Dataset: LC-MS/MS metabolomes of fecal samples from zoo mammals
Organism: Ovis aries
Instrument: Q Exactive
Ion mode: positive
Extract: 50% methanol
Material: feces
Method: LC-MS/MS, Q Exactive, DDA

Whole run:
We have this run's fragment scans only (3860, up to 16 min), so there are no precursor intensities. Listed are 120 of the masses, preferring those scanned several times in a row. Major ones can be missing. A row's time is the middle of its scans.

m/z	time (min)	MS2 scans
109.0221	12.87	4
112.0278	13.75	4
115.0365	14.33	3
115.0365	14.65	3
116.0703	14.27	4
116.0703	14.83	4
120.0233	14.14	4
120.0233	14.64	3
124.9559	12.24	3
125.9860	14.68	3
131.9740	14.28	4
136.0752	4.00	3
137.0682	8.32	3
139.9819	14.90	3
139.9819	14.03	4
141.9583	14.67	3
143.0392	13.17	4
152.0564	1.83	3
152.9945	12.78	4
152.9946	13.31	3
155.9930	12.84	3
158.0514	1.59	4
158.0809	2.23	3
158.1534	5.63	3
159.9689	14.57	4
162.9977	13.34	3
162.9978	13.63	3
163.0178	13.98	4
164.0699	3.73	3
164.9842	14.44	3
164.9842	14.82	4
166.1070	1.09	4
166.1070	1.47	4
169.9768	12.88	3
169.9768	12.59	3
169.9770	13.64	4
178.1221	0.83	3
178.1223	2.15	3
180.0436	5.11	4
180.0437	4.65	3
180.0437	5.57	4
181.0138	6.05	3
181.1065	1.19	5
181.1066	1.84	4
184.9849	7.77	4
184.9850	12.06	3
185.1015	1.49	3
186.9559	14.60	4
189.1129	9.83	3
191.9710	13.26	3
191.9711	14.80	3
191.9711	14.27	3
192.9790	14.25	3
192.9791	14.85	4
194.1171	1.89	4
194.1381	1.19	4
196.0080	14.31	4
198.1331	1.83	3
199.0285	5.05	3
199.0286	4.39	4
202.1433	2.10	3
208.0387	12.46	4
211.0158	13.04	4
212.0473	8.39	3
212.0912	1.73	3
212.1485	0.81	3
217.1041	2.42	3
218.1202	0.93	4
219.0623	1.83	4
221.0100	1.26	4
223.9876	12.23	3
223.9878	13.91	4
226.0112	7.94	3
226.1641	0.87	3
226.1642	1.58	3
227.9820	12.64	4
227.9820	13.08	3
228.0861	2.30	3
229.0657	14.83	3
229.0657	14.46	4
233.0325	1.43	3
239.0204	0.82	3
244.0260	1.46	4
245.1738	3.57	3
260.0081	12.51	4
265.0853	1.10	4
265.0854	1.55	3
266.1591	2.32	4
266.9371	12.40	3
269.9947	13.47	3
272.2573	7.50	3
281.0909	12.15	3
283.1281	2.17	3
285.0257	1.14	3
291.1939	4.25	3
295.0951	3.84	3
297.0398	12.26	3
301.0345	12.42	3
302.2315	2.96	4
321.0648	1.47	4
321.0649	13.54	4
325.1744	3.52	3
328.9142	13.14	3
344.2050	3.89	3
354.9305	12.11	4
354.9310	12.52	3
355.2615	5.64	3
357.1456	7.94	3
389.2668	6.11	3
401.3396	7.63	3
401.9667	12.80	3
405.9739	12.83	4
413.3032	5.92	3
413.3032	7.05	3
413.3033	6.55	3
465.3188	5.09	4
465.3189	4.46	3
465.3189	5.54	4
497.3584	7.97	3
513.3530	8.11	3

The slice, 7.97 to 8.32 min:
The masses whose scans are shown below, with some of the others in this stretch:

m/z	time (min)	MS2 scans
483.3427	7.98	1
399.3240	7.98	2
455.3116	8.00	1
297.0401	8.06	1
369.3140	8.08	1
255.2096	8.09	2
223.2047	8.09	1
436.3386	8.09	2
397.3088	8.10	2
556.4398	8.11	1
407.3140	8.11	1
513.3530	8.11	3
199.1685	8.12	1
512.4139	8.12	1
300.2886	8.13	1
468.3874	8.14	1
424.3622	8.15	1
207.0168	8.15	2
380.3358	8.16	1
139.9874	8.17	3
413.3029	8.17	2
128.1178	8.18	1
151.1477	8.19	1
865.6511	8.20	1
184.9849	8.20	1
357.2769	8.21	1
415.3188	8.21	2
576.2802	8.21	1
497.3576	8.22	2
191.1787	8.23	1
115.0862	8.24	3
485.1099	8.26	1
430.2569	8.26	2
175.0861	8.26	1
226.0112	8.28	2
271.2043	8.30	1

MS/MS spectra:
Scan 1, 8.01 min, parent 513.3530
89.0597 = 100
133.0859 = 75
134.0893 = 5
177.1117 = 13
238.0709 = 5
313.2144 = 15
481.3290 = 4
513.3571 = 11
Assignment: Ion formula probably C30H50NaO5+. This ion alone may not settle the call.
Annotated peaks:
  313.2144: C19H30NaO2+
  513.3571: precursor

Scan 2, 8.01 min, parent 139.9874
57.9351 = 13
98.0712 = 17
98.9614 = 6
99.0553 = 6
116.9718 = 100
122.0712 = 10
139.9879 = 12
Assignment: Reads as inorganic or metal-containing ion. This scan alone may not settle the call.

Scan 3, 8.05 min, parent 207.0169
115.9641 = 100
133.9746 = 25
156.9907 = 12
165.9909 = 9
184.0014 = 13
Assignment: Reads as inorganic or metal-containing ion.

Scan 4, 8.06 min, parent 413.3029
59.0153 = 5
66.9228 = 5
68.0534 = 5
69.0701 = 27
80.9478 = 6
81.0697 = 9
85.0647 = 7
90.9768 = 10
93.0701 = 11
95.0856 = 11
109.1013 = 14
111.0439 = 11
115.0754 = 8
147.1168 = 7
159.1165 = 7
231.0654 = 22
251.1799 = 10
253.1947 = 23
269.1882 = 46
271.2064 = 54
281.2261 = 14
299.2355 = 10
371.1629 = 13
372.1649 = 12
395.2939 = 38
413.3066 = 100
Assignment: The ion is C27H41O3+.
Annotated peaks:
  69.0701: C5H9+
  81.0697: C6H9+
  85.0647: C5H9O+
  93.0701: C7H9+
  95.0856: C7H11+
  109.1013: C8H13+
  111.0439: C6H7O2+
  115.0754: C6H11O2+
  147.1168: C11H15+
  159.1165: C12H15+
  251.1799: C19H23+
  253.1947: C19H25+
  271.2064: C19H27O+
  281.2261: C21H29+
  395.2939: C27H39O2+ (H2O lost)
  413.3066: precursor

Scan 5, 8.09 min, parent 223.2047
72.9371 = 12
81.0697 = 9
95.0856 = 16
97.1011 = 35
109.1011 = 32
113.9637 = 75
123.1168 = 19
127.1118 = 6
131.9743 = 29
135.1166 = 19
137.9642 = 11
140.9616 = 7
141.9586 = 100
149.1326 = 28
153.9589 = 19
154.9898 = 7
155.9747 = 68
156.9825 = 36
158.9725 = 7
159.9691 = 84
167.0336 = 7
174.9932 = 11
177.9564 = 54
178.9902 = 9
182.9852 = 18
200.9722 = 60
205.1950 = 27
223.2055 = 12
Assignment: C15H27O+; most likely C15H26O as [M+H]+. No structure assigned. Some main peaks are unassigned, so the spectrum may be mixed.

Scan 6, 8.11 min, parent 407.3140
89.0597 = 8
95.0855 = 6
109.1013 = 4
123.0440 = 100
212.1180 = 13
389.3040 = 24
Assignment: C25H43O4+; most likely C25H42O4 as [M+H]+. No structure assigned.
Annotated peaks:
  95.0855: C7H11+
  123.0440: C7H7O2+
  389.3040: C25H41O3+ (H2O lost)

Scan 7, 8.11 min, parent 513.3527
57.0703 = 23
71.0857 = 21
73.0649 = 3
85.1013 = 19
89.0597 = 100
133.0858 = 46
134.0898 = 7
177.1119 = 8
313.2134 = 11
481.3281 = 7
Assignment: Tentative formulas, best first: C25H54O8P+, score 0.53; C27H49N2O7+, score 0.09. The first would be C25H53O8P as [M+H]+. Assuming C25H54O8P+: fragments: 481.3281 C24H50O7P+, 313.2134 C14H34O5P+, 177.1119 C8H17O4+, 133.0858 C6H13O3+, 89.0597 C4H9O2+, 85.1013 C6H13+, 71.0857 C5H11+, 57.0703 C4H9+. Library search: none.

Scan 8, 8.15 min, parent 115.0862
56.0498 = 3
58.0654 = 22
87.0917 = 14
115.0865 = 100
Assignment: [M+H]+ of C5H10N2O; best candidate, uncertain: 1,3-Dimethyl-2-imidazolidinone, CN1CCN(C)C1=O.
Chance of each structure for C5H10N2O [M+H]+:
  0.68 1,3-Dimethyl-2-imidazolidinone, CN1CCN(C)C1=O
  0.07 1-methylpiperazin-2-one, CN1CCNCC1=O
  0.25 something else
Annotated peaks:
  56.0498: C3H6N+ (C2H5NO lost)
  58.0654: C3H8N+ (C2H3NO lost)
  87.0917: C4H11N2+ (CO lost)
  115.0865: precursor

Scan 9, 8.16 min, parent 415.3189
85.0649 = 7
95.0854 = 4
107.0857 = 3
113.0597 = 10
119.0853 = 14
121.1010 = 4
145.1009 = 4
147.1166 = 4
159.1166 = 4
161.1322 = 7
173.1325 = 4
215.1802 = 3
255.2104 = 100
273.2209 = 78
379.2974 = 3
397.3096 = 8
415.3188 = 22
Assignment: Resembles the [M+H]+ spectrum of Tigogenin (CC1CCC2(OC1)OC1CC3C4CCC5CC(O)CCC5(C)C4CCC3(C)C1C2C, m/z 417.3363); the precursor differs by -H2. Ion C27H43O3+, neutral C27H42O3. The formula is firmer than the structure.
Annotated peaks:
  95.0854: C7H11+
  107.0857: C8H11+
  119.0853: C9H11+
  121.1010: C9H13+
  145.1009: C11H13+
  147.1166: C11H15+
  159.1166: C12H15+
  161.1322: C12H17+
  173.1325: C13H17+
  255.2104: C19H27+
  273.2209: C19H29O+
  415.3188: precursor

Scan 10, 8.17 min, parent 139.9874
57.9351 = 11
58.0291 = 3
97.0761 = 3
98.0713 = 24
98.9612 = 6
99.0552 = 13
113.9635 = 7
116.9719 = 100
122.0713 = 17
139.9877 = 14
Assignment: Reads as inorganic or metal-containing ion. This scan alone may not settle the call.

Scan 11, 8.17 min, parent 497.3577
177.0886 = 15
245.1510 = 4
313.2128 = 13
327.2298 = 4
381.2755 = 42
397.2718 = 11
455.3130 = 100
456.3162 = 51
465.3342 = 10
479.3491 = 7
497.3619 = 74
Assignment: Ion formula probably C30H50NaO4+.
Annotated peaks:
  177.0886: C9H14NaO2+
  313.2128: C19H30NaO2+
  381.2755: C24H38NaO2+
  397.2718: C24H38NaO3+
  455.3130: C27H44NaO4+ (C3H6 lost)
  465.3342: C29H46NaO3+ (CH4O lost)
  479.3491: C30H48NaO3+ (H2O lost)
  497.3619: precursor

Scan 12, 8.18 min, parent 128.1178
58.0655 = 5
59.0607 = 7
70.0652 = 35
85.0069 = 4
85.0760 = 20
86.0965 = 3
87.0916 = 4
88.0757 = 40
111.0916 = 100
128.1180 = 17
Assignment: The ion is C6H14N3+.
Chance of each structure for C6H13N3 [M+H]+:
  0.23 2-(2-methyl-4,5-dihydroimidazol-1-yl)ethanamine, CC1=NCCN1CCN
  0.12 (2-methyl-1,4,5,6-tetrahydropyrimidin-6-yl)methanamine, CC1=NCCC(CN)N1
  0.65 something else
Annotated peaks:
  58.0655: C3H8N+ (C3H6N2 lost)
  59.0607: C2H7N2+ (C4H7N lost)
  70.0652: C4H8N+ (C2H6N2 lost)
  85.0760: C4H9N2+ (C2H5N lost)
  111.0916: C6H11N2+ (NH3 lost)
  128.1180: precursor

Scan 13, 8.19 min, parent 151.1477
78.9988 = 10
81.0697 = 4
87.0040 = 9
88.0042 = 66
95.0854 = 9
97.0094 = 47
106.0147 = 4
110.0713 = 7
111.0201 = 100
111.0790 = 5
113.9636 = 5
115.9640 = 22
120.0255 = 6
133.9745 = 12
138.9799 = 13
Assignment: Ion formula probably C11H19+. The call may need more than this one scan. Some main peaks are unassigned, so the spectrum may be mixed.

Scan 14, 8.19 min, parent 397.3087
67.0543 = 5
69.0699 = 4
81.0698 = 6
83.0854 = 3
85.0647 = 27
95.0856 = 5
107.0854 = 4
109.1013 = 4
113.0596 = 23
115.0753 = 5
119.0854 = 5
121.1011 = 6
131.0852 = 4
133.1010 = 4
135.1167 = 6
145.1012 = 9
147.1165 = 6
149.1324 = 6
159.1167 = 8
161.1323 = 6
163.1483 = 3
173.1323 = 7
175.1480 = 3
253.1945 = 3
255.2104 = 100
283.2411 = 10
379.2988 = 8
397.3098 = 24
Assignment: The ion is C27H41O2+.
Annotated peaks:
  67.0543: C5H7+
  69.0699: C5H9+
  81.0698: C6H9+
  85.0647: C5H9O+
  95.0856: C7H11+
  109.1013: C8H13+
  113.0596: C6H9O2+
  115.0753: C6H11O2+
  119.0854: C9H11+
  121.1011: C9H13+
  131.0852: C10H11+
  135.1167: C10H15+
  145.1012: C11H13+
  147.1165: C11H15+
  149.1324: C11H17+
  159.1167: C12H15+
  161.1323: C12H17+
  173.1323: C13H17+
  255.2104: C19H27+
  283.2411: C21H31+
  379.2988: C27H39O+ (H2O lost)
  397.3098: precursor

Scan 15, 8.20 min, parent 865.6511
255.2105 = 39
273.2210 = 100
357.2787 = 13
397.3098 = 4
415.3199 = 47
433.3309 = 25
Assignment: The ion is C54H89O8+.
Annotated peaks:
  255.2105: C19H27+
  273.2210: C19H29O+
  357.2787: C24H37O2+
  415.3199: C27H43O3+
  433.3309: C27H45O4+

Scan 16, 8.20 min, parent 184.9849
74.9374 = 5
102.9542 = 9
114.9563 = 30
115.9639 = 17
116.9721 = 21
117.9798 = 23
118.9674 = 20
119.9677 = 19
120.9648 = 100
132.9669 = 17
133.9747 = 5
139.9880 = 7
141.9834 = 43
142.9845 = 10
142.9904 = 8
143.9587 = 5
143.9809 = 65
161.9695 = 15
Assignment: Reads as inorganic or metal-containing ion.

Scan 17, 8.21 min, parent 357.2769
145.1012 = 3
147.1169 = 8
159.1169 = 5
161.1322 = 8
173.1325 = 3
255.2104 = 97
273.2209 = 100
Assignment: The ion is C24H37O2+. Class: Steroids and steroid derivatives.
Annotated peaks:
  147.1169: C11H15+
  159.1169: C12H15+
  161.1322: C12H17+
  255.2104: C19H27+
  273.2209: C19H29O+ (C5H8O lost)

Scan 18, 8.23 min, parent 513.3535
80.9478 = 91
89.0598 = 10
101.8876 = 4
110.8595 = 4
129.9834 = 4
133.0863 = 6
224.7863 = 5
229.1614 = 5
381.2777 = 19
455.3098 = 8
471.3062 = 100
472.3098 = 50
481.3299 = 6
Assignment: Low-mass fragments fit 133.0863 C6H13O3+, 89.0598 C4H9O2+. Formula: undetermined. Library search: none.

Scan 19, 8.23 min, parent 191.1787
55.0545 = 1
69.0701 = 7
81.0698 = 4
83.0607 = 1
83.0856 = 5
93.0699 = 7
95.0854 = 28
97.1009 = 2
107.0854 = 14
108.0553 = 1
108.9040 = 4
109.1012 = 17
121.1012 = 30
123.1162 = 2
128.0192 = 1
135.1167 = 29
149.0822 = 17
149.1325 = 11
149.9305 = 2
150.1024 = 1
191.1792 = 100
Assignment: The ion is C14H23+.
Annotated peaks:
  55.0545: C4H7+
  69.0701: C5H9+
  81.0698: C6H9+
  83.0856: C6H11+
  93.0699: C7H9+ (C7H14 lost)
  95.0854: C7H11+ (C7H12 lost)
  97.1009: C7H13+ (C7H10 lost)
  107.0854: C8H11+ (C6H12 lost)
  109.1012: C8H13+ (C6H10 lost)
  121.1012: C9H13+ (C5H10 lost)
  123.1162: C9H15+ (C5H8 lost)
  135.1167: C10H15+ (C4H8 lost)
  149.1325: C11H17+ (C3H6 lost)
  191.1792: precursor

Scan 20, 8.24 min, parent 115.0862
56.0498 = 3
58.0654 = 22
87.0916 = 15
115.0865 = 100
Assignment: [M+H]+ of C5H10N2O; best candidate, uncertain: 1,3-Dimethyl-2-imidazolidinone, CN1CCN(C)C1=O.
Chance of each structure for C5H10N2O [M+H]+:
  0.68 1,3-Dimethyl-2-imidazolidinone, CN1CCN(C)C1=O
  0.07 1-methylpiperazin-2-one, CN1CCNCC1=O
  0.25 something else
Annotated peaks:
  56.0498: C3H6N+ (C2H5NO lost)
  58.0654: C3H8N+ (C2H3NO lost)
  87.0916: C4H11N2+ (CO lost)
  115.0865: precursor

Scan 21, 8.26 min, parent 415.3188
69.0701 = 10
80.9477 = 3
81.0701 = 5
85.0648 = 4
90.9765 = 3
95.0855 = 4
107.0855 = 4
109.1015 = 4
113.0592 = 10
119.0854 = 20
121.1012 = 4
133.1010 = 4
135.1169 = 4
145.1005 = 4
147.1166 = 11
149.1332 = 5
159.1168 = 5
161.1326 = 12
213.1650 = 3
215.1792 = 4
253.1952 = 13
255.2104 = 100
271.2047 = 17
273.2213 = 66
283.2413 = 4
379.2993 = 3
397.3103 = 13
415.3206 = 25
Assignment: The ion is C27H43O3+.
Annotated peaks:
  69.0701: C5H9+
  81.0701: C6H9+
  85.0648: C5H9O+
  95.0855: C7H11+
  109.1015: C8H13+
  113.0592: C6H9O2+
  119.0854: C9H11+
  121.1012: C9H13+
  135.1169: C10H15+
  147.1166: C11H15+
  149.1332: C11H17+
  159.1168: C12H15+
  161.1326: C12H17+
  253.1952: C19H25+
  255.2104: C19H27+
  271.2047: C19H27O+
  273.2213: C19H29O+
  397.3103: C27H41O2+ (H2O lost)
  415.3206: precursor

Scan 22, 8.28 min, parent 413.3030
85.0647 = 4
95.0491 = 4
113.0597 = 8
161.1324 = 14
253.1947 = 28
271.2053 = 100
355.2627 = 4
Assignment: The ion is C27H41O3+.
Annotated peaks:
  85.0647: C5H9O+
  113.0597: C6H9O2+
  161.1324: C12H17+
  253.1947: C19H25+
  271.2053: C19H27O+
  355.2627: C24H35O2+ (C3H6O lost)

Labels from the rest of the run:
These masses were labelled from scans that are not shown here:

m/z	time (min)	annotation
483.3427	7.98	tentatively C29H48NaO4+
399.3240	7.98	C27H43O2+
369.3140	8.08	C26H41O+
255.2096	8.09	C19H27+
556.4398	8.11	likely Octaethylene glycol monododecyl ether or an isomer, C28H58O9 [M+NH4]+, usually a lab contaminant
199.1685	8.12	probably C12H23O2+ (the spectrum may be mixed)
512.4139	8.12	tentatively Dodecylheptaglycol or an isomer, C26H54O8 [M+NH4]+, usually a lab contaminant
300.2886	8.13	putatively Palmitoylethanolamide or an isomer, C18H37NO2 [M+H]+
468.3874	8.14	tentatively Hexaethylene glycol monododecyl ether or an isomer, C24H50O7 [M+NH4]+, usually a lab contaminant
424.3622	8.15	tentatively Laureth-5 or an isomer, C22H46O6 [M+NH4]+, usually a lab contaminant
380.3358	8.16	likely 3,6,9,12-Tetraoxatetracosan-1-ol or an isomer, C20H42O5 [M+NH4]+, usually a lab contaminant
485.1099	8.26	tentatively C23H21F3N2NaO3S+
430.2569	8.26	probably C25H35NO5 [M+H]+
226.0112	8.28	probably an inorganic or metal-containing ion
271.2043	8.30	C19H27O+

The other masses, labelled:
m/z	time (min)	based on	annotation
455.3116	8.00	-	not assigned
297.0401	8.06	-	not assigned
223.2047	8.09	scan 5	probably C15H26O [M+H]+ (the spectrum may be mixed)
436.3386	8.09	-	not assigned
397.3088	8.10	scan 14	C27H41O2+
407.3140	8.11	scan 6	probably C25H42O4 [M+H]+
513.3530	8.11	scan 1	tentatively C30H50NaO5+
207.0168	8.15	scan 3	probably an inorganic or metal-containing ion
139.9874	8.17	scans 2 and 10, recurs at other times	probably an inorganic or metal-containing ion (perhaps background, or a peak's tail)
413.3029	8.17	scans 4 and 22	C27H41O3+
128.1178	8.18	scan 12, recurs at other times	C6H14N3+ (perhaps background, or a peak's tail)
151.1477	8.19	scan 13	tentatively C11H19+ (the spectrum may be mixed)
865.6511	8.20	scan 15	C54H89O8+
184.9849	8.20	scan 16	probably an inorganic or metal-containing ion
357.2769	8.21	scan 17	C24H37O2+
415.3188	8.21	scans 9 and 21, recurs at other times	probably C27H42O3 [M+H]+ (perhaps background, or a peak's tail)
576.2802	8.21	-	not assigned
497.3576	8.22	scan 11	tentatively C30H50NaO4+
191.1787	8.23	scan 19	C14H23+
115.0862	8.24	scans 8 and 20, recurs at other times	tentatively 1,3-Dimethyl-2-imidazolidinone, C5H10N2O [M+H]+ (perhaps background, or a peak's tail)
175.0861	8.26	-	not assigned